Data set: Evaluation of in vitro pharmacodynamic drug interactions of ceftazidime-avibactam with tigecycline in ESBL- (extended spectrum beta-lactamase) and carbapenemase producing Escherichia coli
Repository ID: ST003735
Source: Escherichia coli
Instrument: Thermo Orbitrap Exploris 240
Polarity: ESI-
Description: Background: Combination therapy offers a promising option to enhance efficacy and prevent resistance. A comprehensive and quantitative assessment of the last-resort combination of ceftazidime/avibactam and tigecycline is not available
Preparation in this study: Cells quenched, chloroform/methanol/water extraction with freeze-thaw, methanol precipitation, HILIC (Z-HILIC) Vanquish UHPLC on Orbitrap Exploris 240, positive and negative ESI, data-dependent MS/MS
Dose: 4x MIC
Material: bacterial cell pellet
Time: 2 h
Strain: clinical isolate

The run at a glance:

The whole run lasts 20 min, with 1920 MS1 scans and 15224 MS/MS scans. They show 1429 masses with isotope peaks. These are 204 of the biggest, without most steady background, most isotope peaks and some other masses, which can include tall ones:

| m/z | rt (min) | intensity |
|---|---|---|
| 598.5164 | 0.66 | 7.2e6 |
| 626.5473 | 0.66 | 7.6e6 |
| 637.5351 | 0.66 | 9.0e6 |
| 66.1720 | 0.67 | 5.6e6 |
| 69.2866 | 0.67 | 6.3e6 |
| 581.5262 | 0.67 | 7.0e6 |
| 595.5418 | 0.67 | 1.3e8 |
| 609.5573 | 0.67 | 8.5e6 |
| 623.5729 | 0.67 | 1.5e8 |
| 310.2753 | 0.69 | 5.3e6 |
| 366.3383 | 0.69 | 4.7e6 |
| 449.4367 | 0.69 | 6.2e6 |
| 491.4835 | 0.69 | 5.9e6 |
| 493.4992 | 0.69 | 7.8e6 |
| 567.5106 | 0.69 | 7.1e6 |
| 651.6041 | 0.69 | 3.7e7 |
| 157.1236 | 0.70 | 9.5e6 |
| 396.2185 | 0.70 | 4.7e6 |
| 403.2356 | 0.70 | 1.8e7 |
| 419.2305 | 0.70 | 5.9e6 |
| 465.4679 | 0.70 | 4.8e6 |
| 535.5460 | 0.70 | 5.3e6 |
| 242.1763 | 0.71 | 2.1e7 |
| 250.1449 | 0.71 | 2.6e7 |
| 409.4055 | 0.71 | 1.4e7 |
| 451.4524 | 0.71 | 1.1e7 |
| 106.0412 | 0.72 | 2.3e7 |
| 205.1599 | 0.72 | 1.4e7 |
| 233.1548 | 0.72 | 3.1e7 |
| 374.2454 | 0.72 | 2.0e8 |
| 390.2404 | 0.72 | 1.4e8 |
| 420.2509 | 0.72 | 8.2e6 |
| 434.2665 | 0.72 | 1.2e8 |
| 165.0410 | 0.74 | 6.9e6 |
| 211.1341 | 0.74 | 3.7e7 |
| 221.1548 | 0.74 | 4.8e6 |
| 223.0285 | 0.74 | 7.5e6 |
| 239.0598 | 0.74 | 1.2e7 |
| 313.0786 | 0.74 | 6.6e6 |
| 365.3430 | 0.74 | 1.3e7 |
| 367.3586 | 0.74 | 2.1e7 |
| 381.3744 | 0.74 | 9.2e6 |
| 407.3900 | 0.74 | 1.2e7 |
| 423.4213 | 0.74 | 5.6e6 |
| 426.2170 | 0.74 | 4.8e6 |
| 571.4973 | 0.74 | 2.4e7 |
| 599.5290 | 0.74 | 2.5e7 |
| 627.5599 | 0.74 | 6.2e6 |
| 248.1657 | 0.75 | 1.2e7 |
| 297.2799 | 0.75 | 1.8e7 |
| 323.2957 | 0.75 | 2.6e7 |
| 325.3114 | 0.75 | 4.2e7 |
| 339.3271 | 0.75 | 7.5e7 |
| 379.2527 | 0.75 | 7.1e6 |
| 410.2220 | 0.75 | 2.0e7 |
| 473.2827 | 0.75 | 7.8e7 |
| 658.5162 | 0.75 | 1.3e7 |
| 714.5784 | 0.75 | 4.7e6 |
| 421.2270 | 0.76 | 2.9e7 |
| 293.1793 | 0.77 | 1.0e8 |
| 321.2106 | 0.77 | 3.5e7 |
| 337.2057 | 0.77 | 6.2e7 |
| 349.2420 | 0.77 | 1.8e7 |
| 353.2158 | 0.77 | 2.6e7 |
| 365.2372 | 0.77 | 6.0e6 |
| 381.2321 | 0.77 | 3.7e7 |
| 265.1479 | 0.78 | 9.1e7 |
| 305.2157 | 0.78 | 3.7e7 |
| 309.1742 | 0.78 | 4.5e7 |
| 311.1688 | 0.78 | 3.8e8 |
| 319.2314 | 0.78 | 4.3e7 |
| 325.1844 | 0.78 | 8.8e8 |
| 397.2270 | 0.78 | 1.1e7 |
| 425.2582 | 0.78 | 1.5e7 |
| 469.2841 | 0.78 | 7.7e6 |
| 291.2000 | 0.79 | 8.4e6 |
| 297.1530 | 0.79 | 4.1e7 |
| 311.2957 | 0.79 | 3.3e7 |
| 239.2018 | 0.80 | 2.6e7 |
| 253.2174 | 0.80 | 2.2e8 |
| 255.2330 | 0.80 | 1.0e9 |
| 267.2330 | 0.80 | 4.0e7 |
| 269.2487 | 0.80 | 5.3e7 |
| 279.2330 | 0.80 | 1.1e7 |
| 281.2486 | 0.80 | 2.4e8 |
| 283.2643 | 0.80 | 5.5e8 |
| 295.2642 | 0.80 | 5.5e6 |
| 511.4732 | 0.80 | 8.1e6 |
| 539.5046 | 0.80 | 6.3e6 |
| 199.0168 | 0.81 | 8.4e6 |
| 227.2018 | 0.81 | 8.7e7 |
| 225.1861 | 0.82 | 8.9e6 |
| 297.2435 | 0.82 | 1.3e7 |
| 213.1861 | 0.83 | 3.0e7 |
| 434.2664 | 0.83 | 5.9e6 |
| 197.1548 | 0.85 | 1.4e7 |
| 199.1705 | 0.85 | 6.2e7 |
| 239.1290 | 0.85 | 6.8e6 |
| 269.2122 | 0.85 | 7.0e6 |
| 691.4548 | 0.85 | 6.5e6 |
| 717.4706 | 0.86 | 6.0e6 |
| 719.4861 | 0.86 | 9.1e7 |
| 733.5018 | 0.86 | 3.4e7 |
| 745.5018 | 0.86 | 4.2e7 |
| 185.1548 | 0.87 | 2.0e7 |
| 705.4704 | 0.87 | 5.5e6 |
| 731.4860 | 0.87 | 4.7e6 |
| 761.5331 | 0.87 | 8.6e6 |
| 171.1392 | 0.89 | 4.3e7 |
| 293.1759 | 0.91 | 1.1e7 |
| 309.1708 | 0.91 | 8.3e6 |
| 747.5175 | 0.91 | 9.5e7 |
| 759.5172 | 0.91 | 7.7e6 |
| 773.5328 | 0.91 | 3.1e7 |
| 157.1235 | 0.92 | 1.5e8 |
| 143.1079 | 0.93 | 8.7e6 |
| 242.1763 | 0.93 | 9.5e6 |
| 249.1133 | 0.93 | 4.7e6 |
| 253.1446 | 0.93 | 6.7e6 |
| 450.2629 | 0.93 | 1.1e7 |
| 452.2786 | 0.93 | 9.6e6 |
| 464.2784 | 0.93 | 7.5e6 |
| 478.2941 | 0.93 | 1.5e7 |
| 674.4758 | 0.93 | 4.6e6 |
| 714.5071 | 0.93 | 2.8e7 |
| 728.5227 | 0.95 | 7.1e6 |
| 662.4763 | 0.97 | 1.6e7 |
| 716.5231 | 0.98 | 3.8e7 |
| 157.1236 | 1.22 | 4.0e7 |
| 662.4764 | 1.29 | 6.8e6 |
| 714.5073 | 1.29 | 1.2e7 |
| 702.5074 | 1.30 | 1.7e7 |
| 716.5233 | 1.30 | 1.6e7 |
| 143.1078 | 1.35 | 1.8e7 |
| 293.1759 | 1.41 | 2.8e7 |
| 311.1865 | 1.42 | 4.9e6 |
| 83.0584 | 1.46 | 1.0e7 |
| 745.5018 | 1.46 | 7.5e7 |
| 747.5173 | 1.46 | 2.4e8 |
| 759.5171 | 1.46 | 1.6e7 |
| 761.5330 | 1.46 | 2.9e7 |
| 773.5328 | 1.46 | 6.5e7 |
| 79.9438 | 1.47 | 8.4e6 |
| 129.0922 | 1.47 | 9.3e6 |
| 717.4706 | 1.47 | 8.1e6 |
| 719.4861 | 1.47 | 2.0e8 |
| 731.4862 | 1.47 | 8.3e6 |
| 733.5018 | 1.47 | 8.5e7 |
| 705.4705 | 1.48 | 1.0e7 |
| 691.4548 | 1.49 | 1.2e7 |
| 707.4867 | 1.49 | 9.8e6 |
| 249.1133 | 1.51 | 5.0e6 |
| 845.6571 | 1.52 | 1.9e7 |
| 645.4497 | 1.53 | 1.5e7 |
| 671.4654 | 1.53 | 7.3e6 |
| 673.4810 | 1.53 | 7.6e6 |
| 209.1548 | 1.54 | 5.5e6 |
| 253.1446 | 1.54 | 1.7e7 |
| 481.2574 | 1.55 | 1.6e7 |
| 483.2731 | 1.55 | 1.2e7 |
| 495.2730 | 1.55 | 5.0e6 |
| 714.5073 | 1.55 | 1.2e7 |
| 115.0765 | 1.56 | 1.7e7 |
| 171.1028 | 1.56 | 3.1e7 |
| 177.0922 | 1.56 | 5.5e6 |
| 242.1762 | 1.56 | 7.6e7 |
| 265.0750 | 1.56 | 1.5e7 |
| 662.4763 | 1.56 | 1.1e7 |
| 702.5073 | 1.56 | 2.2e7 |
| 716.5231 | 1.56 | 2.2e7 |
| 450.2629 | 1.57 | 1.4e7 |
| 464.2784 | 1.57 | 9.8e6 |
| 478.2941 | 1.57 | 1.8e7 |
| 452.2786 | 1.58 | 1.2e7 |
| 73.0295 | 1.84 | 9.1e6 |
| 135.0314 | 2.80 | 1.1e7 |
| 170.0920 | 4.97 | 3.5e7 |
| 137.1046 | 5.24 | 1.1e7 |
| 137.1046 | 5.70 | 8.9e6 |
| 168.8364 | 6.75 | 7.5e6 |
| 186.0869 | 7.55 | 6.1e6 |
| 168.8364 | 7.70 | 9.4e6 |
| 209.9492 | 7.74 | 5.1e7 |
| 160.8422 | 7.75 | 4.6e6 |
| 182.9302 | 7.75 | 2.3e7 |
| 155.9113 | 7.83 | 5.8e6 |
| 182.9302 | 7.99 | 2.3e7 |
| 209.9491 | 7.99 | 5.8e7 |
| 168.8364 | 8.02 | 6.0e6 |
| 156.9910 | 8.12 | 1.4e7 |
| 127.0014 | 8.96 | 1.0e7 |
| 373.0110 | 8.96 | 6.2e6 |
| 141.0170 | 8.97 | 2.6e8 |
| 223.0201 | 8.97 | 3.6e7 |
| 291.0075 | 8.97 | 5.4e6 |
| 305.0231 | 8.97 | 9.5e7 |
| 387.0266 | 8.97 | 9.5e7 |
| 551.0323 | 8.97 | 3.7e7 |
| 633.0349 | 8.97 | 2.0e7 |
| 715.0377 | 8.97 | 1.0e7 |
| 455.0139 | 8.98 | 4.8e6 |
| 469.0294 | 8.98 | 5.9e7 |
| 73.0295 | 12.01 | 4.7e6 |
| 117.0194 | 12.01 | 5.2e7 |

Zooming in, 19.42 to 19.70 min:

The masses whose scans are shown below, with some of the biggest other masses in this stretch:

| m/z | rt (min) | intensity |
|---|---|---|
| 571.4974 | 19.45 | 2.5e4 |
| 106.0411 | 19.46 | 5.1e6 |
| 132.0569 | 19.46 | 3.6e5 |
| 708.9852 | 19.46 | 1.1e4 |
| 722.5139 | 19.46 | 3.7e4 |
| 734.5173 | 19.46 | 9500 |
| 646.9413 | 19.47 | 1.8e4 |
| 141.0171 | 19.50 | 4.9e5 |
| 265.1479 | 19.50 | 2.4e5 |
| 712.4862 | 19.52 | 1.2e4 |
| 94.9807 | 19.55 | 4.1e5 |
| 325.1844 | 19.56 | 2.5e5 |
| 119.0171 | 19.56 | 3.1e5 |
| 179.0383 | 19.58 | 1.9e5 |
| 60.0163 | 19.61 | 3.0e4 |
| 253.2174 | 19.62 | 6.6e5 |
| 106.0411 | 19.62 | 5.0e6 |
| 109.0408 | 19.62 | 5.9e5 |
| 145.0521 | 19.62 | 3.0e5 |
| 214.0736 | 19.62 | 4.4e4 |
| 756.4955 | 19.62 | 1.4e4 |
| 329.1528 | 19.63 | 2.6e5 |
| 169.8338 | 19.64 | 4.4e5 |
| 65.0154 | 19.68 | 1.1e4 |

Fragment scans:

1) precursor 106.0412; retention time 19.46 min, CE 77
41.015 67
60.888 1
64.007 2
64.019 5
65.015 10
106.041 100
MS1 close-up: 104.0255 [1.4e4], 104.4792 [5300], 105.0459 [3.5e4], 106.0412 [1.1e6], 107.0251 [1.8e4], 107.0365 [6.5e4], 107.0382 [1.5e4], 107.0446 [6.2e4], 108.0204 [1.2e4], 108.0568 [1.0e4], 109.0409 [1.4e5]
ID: Ion C5H4N3-, likely [M-H]- of C5H5N3; structure open.
Structure candidates for C5H5N3 [M-H]-, most likely first: 10% 5-ethynyl-1H-imidazol-2-amine, C#Cc1cnc(N)[nH]1 | 4% CC(CC#N)=NC#N (in silico) | 86% other
Peaks: 106.041 C5H4N3- (precursor) | 65.015 C3HN2- | 64.019 C4H2N-

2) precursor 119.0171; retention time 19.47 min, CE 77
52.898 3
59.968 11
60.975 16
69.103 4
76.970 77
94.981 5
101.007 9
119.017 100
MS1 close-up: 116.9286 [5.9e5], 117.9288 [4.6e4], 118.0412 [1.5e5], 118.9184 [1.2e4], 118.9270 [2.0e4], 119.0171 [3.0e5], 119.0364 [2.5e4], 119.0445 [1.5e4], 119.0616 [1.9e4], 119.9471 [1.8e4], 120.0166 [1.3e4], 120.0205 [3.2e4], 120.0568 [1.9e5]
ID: Ion formula probably C4H7O2S-. Likely class: Sulfonyls.
Peaks: 119.017 C4H7O2S- (precursor) | 101.007 C4H5OS- | 76.970 CHO2S- | 60.975 CHOS-

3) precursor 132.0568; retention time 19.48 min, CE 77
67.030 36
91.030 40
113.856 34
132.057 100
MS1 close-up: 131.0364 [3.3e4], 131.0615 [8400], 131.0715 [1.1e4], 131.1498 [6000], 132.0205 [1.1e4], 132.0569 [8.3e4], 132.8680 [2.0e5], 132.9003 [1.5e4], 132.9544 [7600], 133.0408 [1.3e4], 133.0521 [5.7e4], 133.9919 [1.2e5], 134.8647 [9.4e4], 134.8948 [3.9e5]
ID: Ion C7H6N3-, likely [M-H]- of C7H7N3; structure open.
Structure candidates for C7H7N3 [M-H]-, most likely first: 10% 2-(1H-pyrrol-2-yl)-1H-imidazole, c1c[nH]c(-c2ncc[nH]2)c1 | 90% other
Peaks: 132.057 C7H6N3- (precursor) | 91.030 C5H3N2- | 67.030 C3H3N2-

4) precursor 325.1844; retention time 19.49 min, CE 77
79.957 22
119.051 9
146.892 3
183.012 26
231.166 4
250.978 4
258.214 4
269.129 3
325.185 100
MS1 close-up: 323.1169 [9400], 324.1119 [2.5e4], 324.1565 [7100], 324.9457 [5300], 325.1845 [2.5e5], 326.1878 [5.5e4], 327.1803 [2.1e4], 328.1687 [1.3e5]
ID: Ion C18H29O3S-, likely [M-H]- of C18H30O3S; structure open. Likely class: Benzene and substituted derivatives.
Structure candidates for C18H30O3S [M-H]-, most likely first: 14% 4-dodecan-3-ylbenzenesulfonic acid, CCCCCCCCCC(CC)c1ccc(S(=O)(=O)O)cc1 | 5% 2-dodecan-3-ylbenzenesulfonic acid, CCCCCCCCCC(CC)c1ccccc1S(=O)(=O)O | 5% 4-dodecan-2-ylbenzenesulfonic acid, CCCCCCCCCCC(C)c1ccc(S(=O)(=O)O)cc1 | 76% other
Peaks: 325.185 C18H29O3S- (precursor) | 183.012 C8H7O3S- | 119.051 C8H7O-

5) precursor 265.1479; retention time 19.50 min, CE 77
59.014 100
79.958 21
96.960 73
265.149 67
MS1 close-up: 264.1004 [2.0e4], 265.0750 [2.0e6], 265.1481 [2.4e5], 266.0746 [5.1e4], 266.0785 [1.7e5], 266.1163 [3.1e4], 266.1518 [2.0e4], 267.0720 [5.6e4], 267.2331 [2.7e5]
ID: Ion C12H25O4S-, likely [M-H]- of C12H26O4S; structure open.
Structure candidates for C12H26O4S [M-H]-, most likely first: 26% Dodecyl sulfate, CCCCCCCCCCCCOS(=O)(=O)O | 74% other
Peaks: 265.149 C12H25O4S- (precursor) | 96.960 HO4S- | 59.014 C2H3O2-

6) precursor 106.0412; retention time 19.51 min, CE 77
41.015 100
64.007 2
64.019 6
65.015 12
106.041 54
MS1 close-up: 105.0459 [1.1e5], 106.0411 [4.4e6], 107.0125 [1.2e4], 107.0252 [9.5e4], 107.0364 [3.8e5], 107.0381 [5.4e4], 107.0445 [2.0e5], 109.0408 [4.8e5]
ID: Ion C5H4N3-, likely [M-H]- of C5H5N3; structure open.
Structure candidates for C5H5N3 [M-H]-, most likely first: 10% 5-ethynyl-1H-imidazol-2-amine, C#Cc1cnc(N)[nH]1 | 4% CC(CC#N)=NC#N (in silico) | 86% other
Peaks: 106.041 C5H4N3- (precursor) | 65.015 C3HN2- | 64.019 C4H2N-

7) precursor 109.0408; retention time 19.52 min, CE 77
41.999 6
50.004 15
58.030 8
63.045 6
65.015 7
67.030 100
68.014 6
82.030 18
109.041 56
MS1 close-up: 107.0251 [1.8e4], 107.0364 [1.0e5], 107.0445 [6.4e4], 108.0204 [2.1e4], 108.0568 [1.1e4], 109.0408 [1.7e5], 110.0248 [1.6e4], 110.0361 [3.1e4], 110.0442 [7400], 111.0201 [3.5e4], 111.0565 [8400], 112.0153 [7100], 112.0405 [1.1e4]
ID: Ion C5H5N2O-, likely [M-H]- of C5H6N2O; structure open.
Structure candidates for C5H6N2O [M-H]-, most likely first: 31% N-[(Z)-2-cyanoethenyl]acetamide, CC(=O)NC=CC#N | 12% N-(1-cyanoethenyl)acetamide, C=C(C#N)NC(C)=O | 4% 1-Acetylimidazole, CC(=O)n1ccnc1 | 53% other
Peaks: 109.041 C5H5N2O- (precursor) | 82.030 C4H4NO- | 68.014 C3H2NO- | 67.030 C3H3N2- | 65.015 C3HN2- | 50.004 C3N- | 41.999 CNO-

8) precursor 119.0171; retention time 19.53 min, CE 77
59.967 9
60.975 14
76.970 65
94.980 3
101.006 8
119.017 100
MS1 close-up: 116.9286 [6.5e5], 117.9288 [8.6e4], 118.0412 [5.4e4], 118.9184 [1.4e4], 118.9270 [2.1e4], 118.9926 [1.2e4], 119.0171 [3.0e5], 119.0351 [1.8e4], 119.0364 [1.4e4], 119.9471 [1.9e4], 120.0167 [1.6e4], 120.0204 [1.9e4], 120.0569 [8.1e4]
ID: Ion formula probably C4H7O2S-. Likely class: Sulfonyls.
Peaks: 119.017 C4H7O2S- (precursor) | 101.006 C4H5OS- | 76.970 CHO2S- | 60.975 CHOS-

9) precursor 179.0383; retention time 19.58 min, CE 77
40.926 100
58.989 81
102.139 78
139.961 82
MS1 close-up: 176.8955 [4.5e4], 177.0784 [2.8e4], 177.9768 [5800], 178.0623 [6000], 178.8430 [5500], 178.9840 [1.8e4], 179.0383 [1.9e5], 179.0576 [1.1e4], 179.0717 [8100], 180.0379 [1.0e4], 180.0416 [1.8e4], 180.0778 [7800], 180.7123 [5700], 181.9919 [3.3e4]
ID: Ion formula C6H11O4S-; adduct and structure open. This scan alone may not settle the call. Much of the strong signal is not assigned to this ion.

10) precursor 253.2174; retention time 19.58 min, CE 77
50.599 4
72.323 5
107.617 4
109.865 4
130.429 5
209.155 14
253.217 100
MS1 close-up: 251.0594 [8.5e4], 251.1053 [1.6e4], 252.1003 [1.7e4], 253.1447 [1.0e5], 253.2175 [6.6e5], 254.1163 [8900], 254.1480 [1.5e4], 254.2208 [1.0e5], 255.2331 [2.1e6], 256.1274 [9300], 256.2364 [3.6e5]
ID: Ion formula C16H29O2-; adduct and structure open. This scan alone may not settle the call.

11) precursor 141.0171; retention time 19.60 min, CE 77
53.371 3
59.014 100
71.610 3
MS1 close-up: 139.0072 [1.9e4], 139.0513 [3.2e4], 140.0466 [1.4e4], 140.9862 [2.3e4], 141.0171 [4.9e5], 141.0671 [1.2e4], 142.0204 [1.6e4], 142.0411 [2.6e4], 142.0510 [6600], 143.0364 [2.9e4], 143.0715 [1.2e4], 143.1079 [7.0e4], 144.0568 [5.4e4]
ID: Ion formula probably C4H6NaO4-. Another ion of the same compound would help confirm this.
Peaks: 59.014 C2H3O2-

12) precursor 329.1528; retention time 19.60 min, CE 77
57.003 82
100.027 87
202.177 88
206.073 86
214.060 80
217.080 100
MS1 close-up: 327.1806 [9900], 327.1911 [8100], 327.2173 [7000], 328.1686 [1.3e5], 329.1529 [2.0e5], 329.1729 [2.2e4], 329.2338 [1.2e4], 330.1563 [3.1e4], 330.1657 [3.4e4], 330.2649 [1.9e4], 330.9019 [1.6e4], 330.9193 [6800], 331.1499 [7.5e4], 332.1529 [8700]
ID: Ion formula probably C17H26ClO4-. This scan alone may not settle the call. Much of the strong signal is not assigned to this ion.

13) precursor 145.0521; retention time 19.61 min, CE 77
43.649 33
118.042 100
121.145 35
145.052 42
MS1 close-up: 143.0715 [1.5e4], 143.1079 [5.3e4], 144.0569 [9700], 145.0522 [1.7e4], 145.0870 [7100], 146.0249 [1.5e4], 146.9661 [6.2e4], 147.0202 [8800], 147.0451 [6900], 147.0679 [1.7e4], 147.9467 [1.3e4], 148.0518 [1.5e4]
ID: Ion C7H5N4-, likely [M-H]- of C7H6N4; structure open. This scan alone may not settle the call.
Peaks: 145.052 C7H5N4- (precursor) | 118.042 C6H4N3-

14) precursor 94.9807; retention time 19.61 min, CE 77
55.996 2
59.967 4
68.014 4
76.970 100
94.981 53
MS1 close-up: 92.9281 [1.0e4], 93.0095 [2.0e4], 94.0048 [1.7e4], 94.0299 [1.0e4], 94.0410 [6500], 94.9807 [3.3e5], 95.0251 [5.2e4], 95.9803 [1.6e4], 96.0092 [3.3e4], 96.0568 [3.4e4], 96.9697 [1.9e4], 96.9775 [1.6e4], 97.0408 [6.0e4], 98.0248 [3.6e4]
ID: Ion formula CH3O3S-; adduct and structure open. This scan alone may not settle the call.
Peaks: 94.981 CH3O3S- (precursor) | 76.970 CHO2S-

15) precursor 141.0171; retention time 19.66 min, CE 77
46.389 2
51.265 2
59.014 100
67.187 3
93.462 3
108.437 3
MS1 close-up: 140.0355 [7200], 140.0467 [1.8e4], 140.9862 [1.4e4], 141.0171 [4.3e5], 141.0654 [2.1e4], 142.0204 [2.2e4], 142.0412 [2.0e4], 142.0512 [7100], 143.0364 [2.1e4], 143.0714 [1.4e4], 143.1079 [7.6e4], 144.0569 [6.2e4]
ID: Ion formula probably C4H6NaO4-. Another ion of the same compound would help confirm this.
Peaks: 59.014 C2H3O2-

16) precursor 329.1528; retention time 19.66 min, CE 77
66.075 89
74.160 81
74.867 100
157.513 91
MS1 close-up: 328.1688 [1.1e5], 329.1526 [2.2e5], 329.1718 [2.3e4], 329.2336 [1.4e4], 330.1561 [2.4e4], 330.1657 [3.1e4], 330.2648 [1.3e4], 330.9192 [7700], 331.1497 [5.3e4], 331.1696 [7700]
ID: Ion formula probably C17H26ClO4-. This scan alone may not settle the call. Much of the strong signal is not assigned to this ion.

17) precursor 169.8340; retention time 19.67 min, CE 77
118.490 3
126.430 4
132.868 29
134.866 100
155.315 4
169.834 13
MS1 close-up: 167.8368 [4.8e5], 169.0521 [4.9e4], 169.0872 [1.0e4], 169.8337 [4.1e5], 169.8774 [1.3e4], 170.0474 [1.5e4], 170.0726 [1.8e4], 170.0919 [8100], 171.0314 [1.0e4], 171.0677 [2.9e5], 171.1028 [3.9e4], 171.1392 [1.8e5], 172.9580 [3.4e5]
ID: Reads as inorganic or metal-containing ion. This scan alone may not settle the call.

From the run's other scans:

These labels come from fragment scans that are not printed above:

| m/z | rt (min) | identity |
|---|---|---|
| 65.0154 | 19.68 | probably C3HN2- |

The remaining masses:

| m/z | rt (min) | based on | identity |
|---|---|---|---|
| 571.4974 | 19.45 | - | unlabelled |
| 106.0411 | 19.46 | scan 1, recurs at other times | probably C5H5N3 [M-H]- (perhaps background, or a peak's tail) |
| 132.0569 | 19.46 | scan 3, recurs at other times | probably C7H7N3 [M-H]- (perhaps background, or a peak's tail) |
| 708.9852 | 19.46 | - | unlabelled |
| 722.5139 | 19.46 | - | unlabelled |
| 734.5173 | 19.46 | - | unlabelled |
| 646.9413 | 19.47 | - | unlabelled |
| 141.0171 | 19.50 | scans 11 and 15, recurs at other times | tentatively C4H6NaO4- (perhaps background, or a peak's tail) |
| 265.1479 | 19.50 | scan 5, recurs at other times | probably C12H26O4S [M-H]- (perhaps background, or a peak's tail) |
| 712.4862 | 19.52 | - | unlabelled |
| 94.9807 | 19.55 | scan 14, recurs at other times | probably CH3O3S- (perhaps background, or a peak's tail) |
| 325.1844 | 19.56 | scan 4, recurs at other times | probably C18H30O3S [M-H]- (perhaps background, or a peak's tail) |
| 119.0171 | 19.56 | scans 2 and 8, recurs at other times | tentatively C4H7O2S- (perhaps background, or a peak's tail) |
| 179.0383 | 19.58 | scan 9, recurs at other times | probably C6H11O4S- (the spectrum may be mixed) (perhaps background, or a peak's tail) |
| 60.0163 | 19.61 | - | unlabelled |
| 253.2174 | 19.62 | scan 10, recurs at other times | probably C16H29O2- (perhaps background, or a peak's tail) |
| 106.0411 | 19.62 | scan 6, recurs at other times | probably C5H5N3 [M-H]- (perhaps background, or a peak's tail) |
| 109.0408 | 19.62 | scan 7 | probably C5H6N2O [M-H]- |
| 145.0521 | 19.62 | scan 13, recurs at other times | probably C7H6N4 [M-H]- (perhaps background, or a peak's tail) |
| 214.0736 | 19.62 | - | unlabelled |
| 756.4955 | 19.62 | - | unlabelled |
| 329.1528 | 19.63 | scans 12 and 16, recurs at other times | tentatively C17H26ClO4- (the spectrum may be mixed) (perhaps background, or a peak's tail) |
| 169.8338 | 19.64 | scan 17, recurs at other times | probably an inorganic or metal-containing ion (perhaps background, or a peak's tail) |